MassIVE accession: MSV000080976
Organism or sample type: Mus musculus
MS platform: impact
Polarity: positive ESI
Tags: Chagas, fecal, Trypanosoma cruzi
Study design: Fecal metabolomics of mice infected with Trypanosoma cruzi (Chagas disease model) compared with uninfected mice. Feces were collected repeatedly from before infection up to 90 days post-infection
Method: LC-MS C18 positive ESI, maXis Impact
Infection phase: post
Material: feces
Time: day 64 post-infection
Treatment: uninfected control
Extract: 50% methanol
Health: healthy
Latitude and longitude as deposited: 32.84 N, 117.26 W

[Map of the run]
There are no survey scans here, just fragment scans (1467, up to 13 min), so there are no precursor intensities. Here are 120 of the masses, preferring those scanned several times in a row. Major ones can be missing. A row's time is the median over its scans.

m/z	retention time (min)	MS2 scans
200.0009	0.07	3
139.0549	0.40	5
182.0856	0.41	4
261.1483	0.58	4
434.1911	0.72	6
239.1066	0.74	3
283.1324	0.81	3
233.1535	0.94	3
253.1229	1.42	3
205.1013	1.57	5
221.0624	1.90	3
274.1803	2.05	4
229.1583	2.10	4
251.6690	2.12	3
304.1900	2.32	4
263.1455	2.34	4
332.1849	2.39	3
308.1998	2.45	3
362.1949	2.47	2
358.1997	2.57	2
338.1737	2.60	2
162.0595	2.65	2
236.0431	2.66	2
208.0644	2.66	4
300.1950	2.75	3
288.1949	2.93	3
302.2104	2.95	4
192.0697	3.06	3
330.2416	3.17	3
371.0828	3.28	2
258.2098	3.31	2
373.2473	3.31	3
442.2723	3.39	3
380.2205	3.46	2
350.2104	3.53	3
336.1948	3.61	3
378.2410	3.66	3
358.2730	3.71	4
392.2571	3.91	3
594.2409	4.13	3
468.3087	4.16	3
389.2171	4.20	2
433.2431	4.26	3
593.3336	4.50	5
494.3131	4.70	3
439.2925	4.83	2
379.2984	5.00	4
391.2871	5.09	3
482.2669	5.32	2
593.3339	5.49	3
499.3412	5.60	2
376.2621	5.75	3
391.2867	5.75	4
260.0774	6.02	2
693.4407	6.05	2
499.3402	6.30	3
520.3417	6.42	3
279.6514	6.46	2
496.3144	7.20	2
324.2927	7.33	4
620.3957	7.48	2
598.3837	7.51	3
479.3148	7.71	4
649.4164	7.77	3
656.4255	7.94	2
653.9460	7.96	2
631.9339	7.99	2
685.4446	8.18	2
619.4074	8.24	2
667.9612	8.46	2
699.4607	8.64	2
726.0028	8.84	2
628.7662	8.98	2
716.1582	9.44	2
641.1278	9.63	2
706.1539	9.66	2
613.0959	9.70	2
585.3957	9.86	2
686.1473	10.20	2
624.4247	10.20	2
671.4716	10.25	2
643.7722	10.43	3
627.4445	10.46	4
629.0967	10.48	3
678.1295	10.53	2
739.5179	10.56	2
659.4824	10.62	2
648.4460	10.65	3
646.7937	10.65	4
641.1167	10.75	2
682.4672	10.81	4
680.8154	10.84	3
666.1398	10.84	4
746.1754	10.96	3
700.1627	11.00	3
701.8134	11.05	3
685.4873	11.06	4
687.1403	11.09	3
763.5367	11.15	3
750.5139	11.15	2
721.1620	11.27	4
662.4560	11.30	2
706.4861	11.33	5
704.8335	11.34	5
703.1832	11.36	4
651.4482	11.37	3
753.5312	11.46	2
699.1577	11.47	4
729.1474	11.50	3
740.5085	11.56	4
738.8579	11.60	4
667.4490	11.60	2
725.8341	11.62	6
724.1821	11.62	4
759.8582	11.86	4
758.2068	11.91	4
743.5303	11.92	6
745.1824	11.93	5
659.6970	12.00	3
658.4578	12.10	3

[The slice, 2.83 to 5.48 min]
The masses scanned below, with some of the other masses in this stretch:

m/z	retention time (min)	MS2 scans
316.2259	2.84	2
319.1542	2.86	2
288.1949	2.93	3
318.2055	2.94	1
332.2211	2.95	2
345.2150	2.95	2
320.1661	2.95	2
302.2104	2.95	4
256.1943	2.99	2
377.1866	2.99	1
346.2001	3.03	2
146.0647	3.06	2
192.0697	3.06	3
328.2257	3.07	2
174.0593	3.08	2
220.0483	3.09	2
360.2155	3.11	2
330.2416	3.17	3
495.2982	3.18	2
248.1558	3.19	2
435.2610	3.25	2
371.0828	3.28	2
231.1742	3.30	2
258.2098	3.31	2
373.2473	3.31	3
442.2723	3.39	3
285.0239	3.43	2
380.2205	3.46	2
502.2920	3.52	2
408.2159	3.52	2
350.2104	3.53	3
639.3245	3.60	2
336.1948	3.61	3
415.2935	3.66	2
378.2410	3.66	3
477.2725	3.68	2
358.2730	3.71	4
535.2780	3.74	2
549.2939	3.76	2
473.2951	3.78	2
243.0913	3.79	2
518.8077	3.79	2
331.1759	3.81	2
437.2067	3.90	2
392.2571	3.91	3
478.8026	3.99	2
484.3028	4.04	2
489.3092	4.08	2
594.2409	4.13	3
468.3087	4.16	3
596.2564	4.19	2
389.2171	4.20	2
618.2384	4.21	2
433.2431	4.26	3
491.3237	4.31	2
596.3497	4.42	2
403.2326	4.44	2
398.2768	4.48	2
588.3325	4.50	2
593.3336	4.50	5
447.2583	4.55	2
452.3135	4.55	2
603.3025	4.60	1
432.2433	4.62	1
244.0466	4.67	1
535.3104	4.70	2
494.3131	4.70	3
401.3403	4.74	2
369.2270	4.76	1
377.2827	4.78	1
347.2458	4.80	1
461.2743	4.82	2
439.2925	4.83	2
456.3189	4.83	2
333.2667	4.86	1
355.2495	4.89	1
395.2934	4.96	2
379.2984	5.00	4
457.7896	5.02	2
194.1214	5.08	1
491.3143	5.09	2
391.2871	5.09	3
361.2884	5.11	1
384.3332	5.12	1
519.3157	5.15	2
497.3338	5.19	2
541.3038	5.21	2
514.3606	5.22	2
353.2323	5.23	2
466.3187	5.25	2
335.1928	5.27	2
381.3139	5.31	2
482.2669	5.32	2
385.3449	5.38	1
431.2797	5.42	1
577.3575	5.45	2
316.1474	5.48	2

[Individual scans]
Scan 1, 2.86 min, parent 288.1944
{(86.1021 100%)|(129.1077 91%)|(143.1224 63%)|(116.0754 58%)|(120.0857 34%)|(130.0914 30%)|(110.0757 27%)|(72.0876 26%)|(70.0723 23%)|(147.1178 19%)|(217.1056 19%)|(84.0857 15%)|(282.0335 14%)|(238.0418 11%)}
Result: Tentative composition C13H26N3O4+. A better scan would help confirm this. Some main peaks are unassigned, so the spectrum may be mixed.

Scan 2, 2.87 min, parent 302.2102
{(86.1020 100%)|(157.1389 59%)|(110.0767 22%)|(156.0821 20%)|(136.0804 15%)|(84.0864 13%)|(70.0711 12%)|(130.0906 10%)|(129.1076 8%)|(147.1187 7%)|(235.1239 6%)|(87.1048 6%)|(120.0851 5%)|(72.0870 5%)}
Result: Tentative composition C14H28N3O4+. A better scan would help confirm this. Some main peaks are unassigned, so the spectrum may be mixed.

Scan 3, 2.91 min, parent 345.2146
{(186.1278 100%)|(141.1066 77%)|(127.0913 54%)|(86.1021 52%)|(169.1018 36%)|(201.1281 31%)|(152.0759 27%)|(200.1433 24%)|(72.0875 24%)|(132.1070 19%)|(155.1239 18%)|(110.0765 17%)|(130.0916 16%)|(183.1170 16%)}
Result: The ion is C15H29N4O5+. A better scan would help confirm this. Some main peaks are unassigned, so the spectrum may be mixed.

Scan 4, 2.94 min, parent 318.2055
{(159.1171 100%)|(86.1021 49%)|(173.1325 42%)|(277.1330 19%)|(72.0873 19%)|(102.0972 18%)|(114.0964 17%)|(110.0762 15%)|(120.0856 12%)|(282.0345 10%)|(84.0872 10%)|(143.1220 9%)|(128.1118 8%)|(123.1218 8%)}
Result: Tentative composition C14H28N3O5+. A better scan would help confirm this.

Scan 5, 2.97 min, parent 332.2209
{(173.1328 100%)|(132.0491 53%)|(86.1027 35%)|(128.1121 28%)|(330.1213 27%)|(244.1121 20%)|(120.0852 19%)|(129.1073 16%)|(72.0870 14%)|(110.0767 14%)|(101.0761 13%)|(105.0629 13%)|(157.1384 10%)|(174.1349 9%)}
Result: Likely formula C15H29N3O5 ([M+H]+, ion C15H30N3O5+). Some main peaks are unassigned, so the spectrum may be mixed.

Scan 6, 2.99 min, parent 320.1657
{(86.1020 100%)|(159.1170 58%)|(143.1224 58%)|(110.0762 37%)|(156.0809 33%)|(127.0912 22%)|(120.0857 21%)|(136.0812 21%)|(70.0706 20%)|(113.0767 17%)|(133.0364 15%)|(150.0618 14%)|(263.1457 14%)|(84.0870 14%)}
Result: The ion is C13H26N3O4S+. A better scan would help confirm this. Some main peaks are unassigned, so the spectrum may be mixed.

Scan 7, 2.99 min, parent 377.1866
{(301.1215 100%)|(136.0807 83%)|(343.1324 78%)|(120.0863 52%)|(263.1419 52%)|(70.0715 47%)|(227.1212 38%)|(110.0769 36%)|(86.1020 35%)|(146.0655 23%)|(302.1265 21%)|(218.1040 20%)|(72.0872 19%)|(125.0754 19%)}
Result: Tentative composition C18H25N4O5+. A better scan would help confirm this. Some main peaks are unassigned, so the spectrum may be mixed.

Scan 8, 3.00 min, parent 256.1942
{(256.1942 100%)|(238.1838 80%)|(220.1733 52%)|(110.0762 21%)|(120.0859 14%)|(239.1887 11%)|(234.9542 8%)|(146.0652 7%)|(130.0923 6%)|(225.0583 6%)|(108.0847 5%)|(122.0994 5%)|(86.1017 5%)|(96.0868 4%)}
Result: Tentative composition C14H26NO3+. A better scan would help confirm this.

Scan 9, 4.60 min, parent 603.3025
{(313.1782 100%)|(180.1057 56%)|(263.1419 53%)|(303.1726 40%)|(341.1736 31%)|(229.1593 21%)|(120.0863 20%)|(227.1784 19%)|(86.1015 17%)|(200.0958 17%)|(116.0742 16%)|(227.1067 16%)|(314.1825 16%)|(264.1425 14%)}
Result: Tentative composition C30H43N4O9+. (p = 0.53).
Peak assignments:
- 227.1784: C12H23N2O2+
- 229.1593: C16H21O+
- 263.1419: C14H19N2O3+
- 303.1726: C17H23N2O3+
- 313.1782: C15H25N2O5+

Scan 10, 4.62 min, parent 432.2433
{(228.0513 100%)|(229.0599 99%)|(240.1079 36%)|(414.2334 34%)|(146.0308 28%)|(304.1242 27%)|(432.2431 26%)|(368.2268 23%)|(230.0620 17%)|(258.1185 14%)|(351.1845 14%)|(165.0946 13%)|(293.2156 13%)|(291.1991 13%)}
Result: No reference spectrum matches. No formula scored well. Mass differences fit H2O to 414.2334, CH2O2 + H2O to 368.2268.

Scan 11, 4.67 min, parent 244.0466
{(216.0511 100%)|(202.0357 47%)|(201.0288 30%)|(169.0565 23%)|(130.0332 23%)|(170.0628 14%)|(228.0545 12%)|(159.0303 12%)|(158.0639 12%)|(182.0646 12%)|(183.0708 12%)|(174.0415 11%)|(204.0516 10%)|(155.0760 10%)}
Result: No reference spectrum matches. Formula candidates: C10H14NO2S2+ 0.81. The first would be C10H13NO2S2 as [M+H]+. Assuming C10H14NO2S2+: fragment formulas: 216.0511 C9H14NOS2+, 202.0357 C8H12NOS2+, 182.0646 C9H12NOS+, 174.0415 C7H12NS2+, 159.0303 C7H11S2+, 158.0639 C7H12NOS+, 130.0332 C5H8NOS+. Mass differences fit CO to 216.0511, C2H2O to 202.0357.

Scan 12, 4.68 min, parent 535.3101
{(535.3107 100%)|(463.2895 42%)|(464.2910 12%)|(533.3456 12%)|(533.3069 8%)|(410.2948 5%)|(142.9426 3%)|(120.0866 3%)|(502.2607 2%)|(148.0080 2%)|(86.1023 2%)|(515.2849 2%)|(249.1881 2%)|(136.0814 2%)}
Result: Likely formula C25H46N2O8S ([M+H]+, ion C25H47N2O8S+). A better scan would help confirm this. (p = 0.73).
Peak assignments:
- 136.0814: C5H14NOS+
- 148.0080: C4H6NO3S+
- 463.2895: C22H43N2O6S+ (loss of C3H4O2)
- 535.3107: precursor
Chance of each structure for C25H46N2O8S [M+H]+:
- 0.16 C[N+](C)(C)CC(CC(=O)[O-])OC(=O)CCCCCCCC=CCCCCCC(=O)NCCS(=O)(=O)O (in silico)
- 0.84 none of these

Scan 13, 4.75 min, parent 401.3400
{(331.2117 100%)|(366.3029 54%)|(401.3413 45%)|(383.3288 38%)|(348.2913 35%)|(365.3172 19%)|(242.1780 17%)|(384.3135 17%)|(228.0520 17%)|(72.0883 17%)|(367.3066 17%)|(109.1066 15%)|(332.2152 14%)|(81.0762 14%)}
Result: Likely formula C22H44N2O4 ([M+H]+, ion C22H45N2O4+).

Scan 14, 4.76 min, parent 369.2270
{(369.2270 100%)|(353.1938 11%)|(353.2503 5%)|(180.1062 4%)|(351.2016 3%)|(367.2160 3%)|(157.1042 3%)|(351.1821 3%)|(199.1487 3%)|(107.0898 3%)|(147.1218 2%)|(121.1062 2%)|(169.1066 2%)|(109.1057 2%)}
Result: The ion is C18H34NaO6+. This ion alone may not settle the call.

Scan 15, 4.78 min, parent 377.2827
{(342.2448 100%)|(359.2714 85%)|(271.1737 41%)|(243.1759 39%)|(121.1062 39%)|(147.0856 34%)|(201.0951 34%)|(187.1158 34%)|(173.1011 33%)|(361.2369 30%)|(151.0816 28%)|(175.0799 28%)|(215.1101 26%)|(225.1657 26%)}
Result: Tentative composition C22H37N2O3+. A better scan would help confirm this. Some main peaks are unassigned, so the spectrum may be mixed.

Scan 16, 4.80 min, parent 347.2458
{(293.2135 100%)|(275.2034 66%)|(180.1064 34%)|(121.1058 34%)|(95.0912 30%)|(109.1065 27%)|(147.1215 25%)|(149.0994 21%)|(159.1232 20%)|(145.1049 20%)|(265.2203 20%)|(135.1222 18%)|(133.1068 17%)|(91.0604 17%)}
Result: Likely formula C18H34O6 ([M+H]+, ion C18H35O6+). Some main peaks are unassigned, so the spectrum may be mixed.

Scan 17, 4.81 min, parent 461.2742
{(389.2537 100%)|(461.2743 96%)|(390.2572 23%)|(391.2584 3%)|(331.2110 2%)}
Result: Likely formula C21H42O9 ([M+Na]+, ion C21H42NaO9+). (p = 0.78).
Chance of each structure for C21H42O9 [M+Na]+:
- 0.24 CC(O)COC(C)COC(C)COC(C)COC(C)COC(C)COCCC(=O)O
- 0.11 CC(O)COC(C)COC(C)COC(C)COC(C)COC(C)COC(C)C(=O)O (in silico)
- 0.65 none of these

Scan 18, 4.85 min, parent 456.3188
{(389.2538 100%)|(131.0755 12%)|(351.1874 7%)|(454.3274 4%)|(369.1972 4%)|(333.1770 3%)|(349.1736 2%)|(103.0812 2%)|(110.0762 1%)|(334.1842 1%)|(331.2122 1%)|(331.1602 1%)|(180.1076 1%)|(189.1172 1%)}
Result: Comes out with scan 17, and the two masses fit one molecule, C21H42O9, as [M+Na]+ there and [M+NH4]+ here. So this ion is probably C21H46NO9+.
Peak assignments:
- 389.2538: C20H37O7+

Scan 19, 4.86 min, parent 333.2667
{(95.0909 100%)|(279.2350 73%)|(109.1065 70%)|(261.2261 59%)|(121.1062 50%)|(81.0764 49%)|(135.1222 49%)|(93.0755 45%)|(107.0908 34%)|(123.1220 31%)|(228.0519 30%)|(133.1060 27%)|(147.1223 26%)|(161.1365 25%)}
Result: Likely formula C18H36O5 ([M+H]+, ion C18H37O5+). Some main peaks are unassigned, so the spectrum may be mixed.

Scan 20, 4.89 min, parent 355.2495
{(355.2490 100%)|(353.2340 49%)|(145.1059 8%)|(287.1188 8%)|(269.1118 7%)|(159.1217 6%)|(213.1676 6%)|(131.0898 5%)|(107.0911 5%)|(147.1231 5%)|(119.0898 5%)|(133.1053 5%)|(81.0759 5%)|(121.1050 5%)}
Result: Elutes with scan 19, and together they fit one molecule, C18H36O5, as [M+H]+ there and [M+Na]+ here. Without that clue: The ion is C20H35O5+. A better scan would help confirm this.

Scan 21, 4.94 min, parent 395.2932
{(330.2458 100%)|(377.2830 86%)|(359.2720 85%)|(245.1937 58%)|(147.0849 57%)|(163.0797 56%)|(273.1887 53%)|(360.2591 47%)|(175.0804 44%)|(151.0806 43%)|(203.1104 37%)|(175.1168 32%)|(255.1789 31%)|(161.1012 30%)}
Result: The ion is C22H39N2O4+. A better scan would help confirm this. Some main peaks are unassigned, so the spectrum may be mixed.

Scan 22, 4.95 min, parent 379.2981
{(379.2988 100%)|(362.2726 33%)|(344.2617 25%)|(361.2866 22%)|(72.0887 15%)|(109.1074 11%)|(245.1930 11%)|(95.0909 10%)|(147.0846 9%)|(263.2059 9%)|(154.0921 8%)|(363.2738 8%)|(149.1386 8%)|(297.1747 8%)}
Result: Tentative composition C22H39N2O3+.

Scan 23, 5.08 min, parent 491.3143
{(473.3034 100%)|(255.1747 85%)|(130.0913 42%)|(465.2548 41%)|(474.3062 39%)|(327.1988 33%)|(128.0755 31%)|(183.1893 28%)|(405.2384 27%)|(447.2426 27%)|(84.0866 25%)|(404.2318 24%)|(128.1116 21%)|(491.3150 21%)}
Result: Tentative composition C27H43N2O6+. A better scan would help confirm this. (p = 0.87).
Peak assignments:
- 255.1747: C18H23O+
- 327.1988: C21H27O3+
- 405.2384: C22H33N2O5+ (loss of C5H10O)
- 473.3034: C27H41N2O5+ (loss of H2O)
- 491.3150: precursor

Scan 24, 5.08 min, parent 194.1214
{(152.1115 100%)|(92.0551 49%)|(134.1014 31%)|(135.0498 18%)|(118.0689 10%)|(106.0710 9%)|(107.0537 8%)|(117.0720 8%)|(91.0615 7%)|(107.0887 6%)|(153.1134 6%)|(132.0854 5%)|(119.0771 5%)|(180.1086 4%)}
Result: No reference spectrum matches. No formula scored well. Mass differences fit C2H2O to 152.1115, C2H4O2 to 134.1014.

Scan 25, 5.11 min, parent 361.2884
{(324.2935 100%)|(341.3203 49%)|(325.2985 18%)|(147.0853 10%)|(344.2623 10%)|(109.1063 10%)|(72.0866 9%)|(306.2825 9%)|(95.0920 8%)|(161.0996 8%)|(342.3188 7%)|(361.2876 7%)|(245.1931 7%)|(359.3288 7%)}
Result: The ion is C22H37N2O2+. A better scan would help confirm this. Some main peaks are unassigned, so the spectrum may be mixed.

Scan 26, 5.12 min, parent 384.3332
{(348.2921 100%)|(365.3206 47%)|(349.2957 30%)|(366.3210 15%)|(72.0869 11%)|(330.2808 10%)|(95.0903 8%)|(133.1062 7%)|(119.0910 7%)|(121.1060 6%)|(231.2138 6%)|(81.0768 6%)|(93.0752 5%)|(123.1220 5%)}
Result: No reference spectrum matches. No formula scored well.

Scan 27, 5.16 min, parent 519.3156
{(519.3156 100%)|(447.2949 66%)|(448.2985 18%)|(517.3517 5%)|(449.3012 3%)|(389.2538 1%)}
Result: Likely formula C24H48O10 ([M+Na]+, ion C24H48NaO10+). (p = 0.85). Likely class: Carboxylic acids and derivatives.
Chance of each structure for C24H48O10 [M+Na]+:
- 0.22 CC(O)COC(C)COC(C)COC(C)COC(C)COC(C)COC(C)COCCC(=O)O
- 0.04 CC(O)COC(C)COC(C)COC(C)COC(C)COC(C)COC(C)COC(C)C(=O)O (in silico)
- 0.03 CCCCCCCOCCOCCOCCOCCOCCOCCOCCOCCC(=O)O
- 0.03 CC(CO)OCC(C)OCC(C)OCC(C)OCC(C)OCC(C)OCC(C)OCCC(=O)O (in silico)
- 0.68 none of these

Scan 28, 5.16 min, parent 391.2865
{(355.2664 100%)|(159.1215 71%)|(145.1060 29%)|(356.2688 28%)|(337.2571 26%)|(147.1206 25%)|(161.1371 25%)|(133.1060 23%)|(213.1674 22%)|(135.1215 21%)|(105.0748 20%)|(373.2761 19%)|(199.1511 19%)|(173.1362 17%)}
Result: The ion is C24H39O4+. A better scan would help confirm this. Some main peaks are unassigned, so the spectrum may be mixed.

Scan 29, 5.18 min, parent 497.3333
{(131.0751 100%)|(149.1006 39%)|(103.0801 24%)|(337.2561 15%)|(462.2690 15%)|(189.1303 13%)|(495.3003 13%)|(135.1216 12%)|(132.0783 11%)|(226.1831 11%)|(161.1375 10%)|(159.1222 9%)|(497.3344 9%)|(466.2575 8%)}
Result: Comes out with scan 27, and the two masses fit one molecule, C24H48O10, as [M+Na]+ there and [M+H]+ here. That would make the ion C24H49O10+.

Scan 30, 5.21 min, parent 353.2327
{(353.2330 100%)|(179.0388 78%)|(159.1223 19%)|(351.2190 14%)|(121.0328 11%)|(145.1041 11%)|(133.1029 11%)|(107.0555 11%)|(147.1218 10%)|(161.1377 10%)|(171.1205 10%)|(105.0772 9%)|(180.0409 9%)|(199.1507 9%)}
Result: Tentative composition C20H33O5+. A better scan would help confirm this. Some main peaks are unassigned, so the spectrum may be mixed.

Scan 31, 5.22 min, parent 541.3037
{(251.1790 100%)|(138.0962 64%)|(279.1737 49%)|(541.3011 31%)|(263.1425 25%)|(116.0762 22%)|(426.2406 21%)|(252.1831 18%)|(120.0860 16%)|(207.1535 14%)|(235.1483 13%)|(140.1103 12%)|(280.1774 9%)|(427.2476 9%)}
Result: Likely formula C29H40N4O6 ([M+H]+, ion C29H41N4O6+). (p = 0.72).
Peak assignments:
- 235.1483: C18H19+
- 426.2406: C24H32N3O4+
- 427.2476: C26H35O5+
- 541.3011: precursor

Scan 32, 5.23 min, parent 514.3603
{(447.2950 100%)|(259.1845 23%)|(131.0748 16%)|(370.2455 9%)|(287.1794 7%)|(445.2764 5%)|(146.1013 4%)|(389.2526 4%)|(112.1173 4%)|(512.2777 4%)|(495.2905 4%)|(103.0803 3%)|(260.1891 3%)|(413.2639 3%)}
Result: Appears at about the same time as scan 27, and the two masses fit one molecule, C24H48O10, as [M+Na]+ there and [M+NH4]+ here. The ion is then C24H52NO10+.
Peak assignments:
- 370.2455: C16H36NO8+
- 447.2950: C23H43O8+
Chance of each structure for C24H48O10 [M+NH4]+:
- 0.13 CC(O)COC(C)COC(C)COC(C)COC(C)COC(C)COC(C)COC(C)C(=O)O (in silico)
- 0.87 none of these

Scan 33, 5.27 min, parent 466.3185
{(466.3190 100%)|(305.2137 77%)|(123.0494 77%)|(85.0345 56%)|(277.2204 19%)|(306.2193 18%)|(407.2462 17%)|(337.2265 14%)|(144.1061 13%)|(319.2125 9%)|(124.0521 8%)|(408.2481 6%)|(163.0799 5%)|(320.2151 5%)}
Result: Likely formula C26H43NO6 ([M+H]+, ion C26H44NO6+).

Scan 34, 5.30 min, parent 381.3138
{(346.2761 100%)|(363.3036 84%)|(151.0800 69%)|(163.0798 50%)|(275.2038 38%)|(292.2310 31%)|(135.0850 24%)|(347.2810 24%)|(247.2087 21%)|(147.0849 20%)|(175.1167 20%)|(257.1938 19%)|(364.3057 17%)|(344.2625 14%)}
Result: Tentative composition C22H41N2O3+. A better scan would help confirm this. Some main peaks are unassigned, so the spectrum may be mixed.

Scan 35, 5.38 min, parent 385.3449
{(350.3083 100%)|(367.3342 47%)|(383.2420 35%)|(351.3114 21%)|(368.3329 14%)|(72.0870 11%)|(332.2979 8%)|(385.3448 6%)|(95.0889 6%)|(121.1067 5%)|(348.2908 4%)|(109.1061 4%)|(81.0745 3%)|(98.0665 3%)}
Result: Likely formula C22H44N2O3 ([M+H]+, ion C22H45N2O3+). (p = 0.71).
Peak assignments:
- 332.2979: C22H38NO+ (loss of 2 H2O + NH3)
- 350.3083: C22H40NO2+ (loss of H2O + NH3)
- 367.3342: C22H43N2O2+ (loss of H2O)
- 385.3448: precursor

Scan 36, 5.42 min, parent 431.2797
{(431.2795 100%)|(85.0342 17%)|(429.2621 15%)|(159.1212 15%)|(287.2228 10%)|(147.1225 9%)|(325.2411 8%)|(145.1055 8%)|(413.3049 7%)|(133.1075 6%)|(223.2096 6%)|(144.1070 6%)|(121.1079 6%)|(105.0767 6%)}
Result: The ion is C24H40NaO5+. A better scan would help confirm this.

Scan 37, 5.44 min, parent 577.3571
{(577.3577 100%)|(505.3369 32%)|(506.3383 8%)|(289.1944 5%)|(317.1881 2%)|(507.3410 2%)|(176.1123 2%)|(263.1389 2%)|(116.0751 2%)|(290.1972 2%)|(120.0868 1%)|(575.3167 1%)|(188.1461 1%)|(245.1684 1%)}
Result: Likely formula C27H54O11 ([M+Na]+, ion C27H54NaO11+). (p = 0.89) Likely class: Organooxygen compounds. This ion alone may not settle the call.

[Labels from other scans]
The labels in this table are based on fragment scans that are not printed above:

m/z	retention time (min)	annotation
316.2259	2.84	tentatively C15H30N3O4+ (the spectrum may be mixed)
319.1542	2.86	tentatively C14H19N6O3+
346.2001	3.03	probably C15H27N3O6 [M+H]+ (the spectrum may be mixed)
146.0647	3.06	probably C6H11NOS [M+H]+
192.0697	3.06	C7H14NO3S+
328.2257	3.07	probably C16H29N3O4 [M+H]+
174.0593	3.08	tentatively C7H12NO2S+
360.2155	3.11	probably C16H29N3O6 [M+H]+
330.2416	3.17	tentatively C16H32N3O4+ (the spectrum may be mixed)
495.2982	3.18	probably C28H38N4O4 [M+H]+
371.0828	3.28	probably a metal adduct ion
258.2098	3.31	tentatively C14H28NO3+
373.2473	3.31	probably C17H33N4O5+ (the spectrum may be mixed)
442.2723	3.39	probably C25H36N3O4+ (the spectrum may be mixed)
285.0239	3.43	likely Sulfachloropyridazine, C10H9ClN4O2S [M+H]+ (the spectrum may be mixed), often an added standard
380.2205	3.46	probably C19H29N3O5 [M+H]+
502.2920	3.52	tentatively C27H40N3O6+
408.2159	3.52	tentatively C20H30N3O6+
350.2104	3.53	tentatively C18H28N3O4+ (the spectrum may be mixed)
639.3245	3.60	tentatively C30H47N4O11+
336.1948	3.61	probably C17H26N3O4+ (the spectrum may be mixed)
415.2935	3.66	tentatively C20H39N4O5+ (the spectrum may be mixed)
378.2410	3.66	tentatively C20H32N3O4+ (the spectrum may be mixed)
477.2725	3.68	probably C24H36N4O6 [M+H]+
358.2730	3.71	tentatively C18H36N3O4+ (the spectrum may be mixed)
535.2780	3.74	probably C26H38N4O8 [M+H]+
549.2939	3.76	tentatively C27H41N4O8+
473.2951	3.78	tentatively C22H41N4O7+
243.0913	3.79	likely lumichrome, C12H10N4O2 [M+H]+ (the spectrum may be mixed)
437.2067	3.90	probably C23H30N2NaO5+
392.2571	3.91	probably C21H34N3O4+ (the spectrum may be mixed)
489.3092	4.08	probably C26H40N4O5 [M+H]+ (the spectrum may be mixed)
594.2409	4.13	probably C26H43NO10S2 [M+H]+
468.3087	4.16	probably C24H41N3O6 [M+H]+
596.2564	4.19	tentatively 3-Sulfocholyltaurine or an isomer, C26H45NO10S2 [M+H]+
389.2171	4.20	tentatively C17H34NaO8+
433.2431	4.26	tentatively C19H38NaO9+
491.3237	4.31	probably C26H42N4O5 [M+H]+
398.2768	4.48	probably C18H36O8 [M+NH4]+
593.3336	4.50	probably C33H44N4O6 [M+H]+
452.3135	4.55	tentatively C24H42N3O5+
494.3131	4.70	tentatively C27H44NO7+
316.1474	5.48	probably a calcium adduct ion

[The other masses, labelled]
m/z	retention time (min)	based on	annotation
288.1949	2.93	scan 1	tentatively C13H26N3O4+ (the spectrum may be mixed)
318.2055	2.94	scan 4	tentatively C14H28N3O5+
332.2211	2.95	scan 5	probably C15H29N3O5 [M+H]+ (the spectrum may be mixed)
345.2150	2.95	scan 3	probably C15H29N4O5+ (the spectrum may be mixed)
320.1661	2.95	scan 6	probably C13H26N3O4S+ (the spectrum may be mixed)
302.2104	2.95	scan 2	tentatively C14H28N3O4+ (the spectrum may be mixed)
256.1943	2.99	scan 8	tentatively C14H26NO3+
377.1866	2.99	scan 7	tentatively C18H25N4O5+ (the spectrum may be mixed)
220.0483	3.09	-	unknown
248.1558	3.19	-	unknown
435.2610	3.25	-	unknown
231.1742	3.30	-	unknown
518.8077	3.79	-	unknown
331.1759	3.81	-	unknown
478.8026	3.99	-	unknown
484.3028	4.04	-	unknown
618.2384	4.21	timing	probably [M+Na]+ of the molecule that gives 596.2564 (tentatively 3-Sulfocholyltaurine or an isomer)
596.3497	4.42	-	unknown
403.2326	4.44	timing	probably [M+Na]+ of the molecule that gives 398.2768 (C18H36O8)
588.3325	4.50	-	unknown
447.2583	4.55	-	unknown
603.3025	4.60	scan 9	tentatively C30H43N4O9+
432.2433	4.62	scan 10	unknown
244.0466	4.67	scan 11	unknown
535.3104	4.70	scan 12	probably C25H46N2O8S [M+H]+
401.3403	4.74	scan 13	probably C22H44N2O4 [M+H]+
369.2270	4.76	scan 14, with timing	probably [M+Na]+ of the molecule that gives 347.2458 (C18H34O6)
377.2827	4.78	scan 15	tentatively C22H37N2O3+ (the spectrum may be mixed)
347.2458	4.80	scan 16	probably C18H34O6 [M+H]+ (the spectrum may be mixed)
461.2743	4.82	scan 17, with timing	probably [M+Na]+ of the molecule that gives 456.3189 (C21H42O9)
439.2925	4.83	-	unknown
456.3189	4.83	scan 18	probably C21H42O9 [M+NH4]+
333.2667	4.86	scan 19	probably C18H36O5 [M+H]+ (the spectrum may be mixed)
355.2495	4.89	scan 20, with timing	probably C20H35O5+, though it may just be [M+Na]+ of the molecule that gives 333.2667 (C18H36O5)
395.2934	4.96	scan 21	probably C22H39N2O4+ (the spectrum may be mixed)
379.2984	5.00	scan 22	tentatively C22H39N2O3+
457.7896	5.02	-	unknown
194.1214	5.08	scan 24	unknown
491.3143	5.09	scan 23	tentatively C27H43N2O6+
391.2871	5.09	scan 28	probably C24H39O4+ (the spectrum may be mixed)
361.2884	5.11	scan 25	probably C22H37N2O2+ (the spectrum may be mixed)
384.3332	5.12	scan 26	unknown
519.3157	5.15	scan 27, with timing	probably [M+Na]+ of the molecule that gives 514.3606 (C24H48O10)
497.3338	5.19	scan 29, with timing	probably [M+H]+ of the molecule that gives 514.3606 (C24H48O10)
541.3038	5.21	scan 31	probably C29H40N4O6 [M+H]+
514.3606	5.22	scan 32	probably C24H48O10 [M+NH4]+
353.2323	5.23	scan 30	tentatively C20H33O5+ (the spectrum may be mixed)
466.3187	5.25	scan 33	probably C26H43NO6 [M+H]+
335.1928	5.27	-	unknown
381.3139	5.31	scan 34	tentatively C22H41N2O3+ (the spectrum may be mixed)
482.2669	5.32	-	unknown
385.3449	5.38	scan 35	probably C22H44N2O3 [M+H]+
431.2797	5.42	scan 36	probably C24H40NaO5+
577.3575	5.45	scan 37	probably C27H54O11 [M+Na]+

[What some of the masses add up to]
- At 4.19 min, 2 masses probably come from one molecule, tentatively 3-Sulfocholyltaurine or an isomer (C26H45NO10S2): 596.2564 [M+H]+ and 618.2384 [M+Na]+.
- At 4.48 min, 2 masses probably come from one molecule, C18H36O8: 398.2768 [M+NH4]+ and 403.2326 [M+Na]+.
- At 4.80 min, 2 masses probably come from one molecule, C18H34O6: 347.2458 [M+H]+ and 369.2270 [M+Na]+.
- At 4.83 min, 2 masses probably come from one molecule, C21H42O9: 456.3189 [M+NH4]+ and 461.2743 [M+Na]+.
- At 5.22 min, 3 masses probably come from one molecule, C24H48O10: 514.3606 [M+NH4]+, 497.3338 [M+H]+ and 519.3157 [M+Na]+.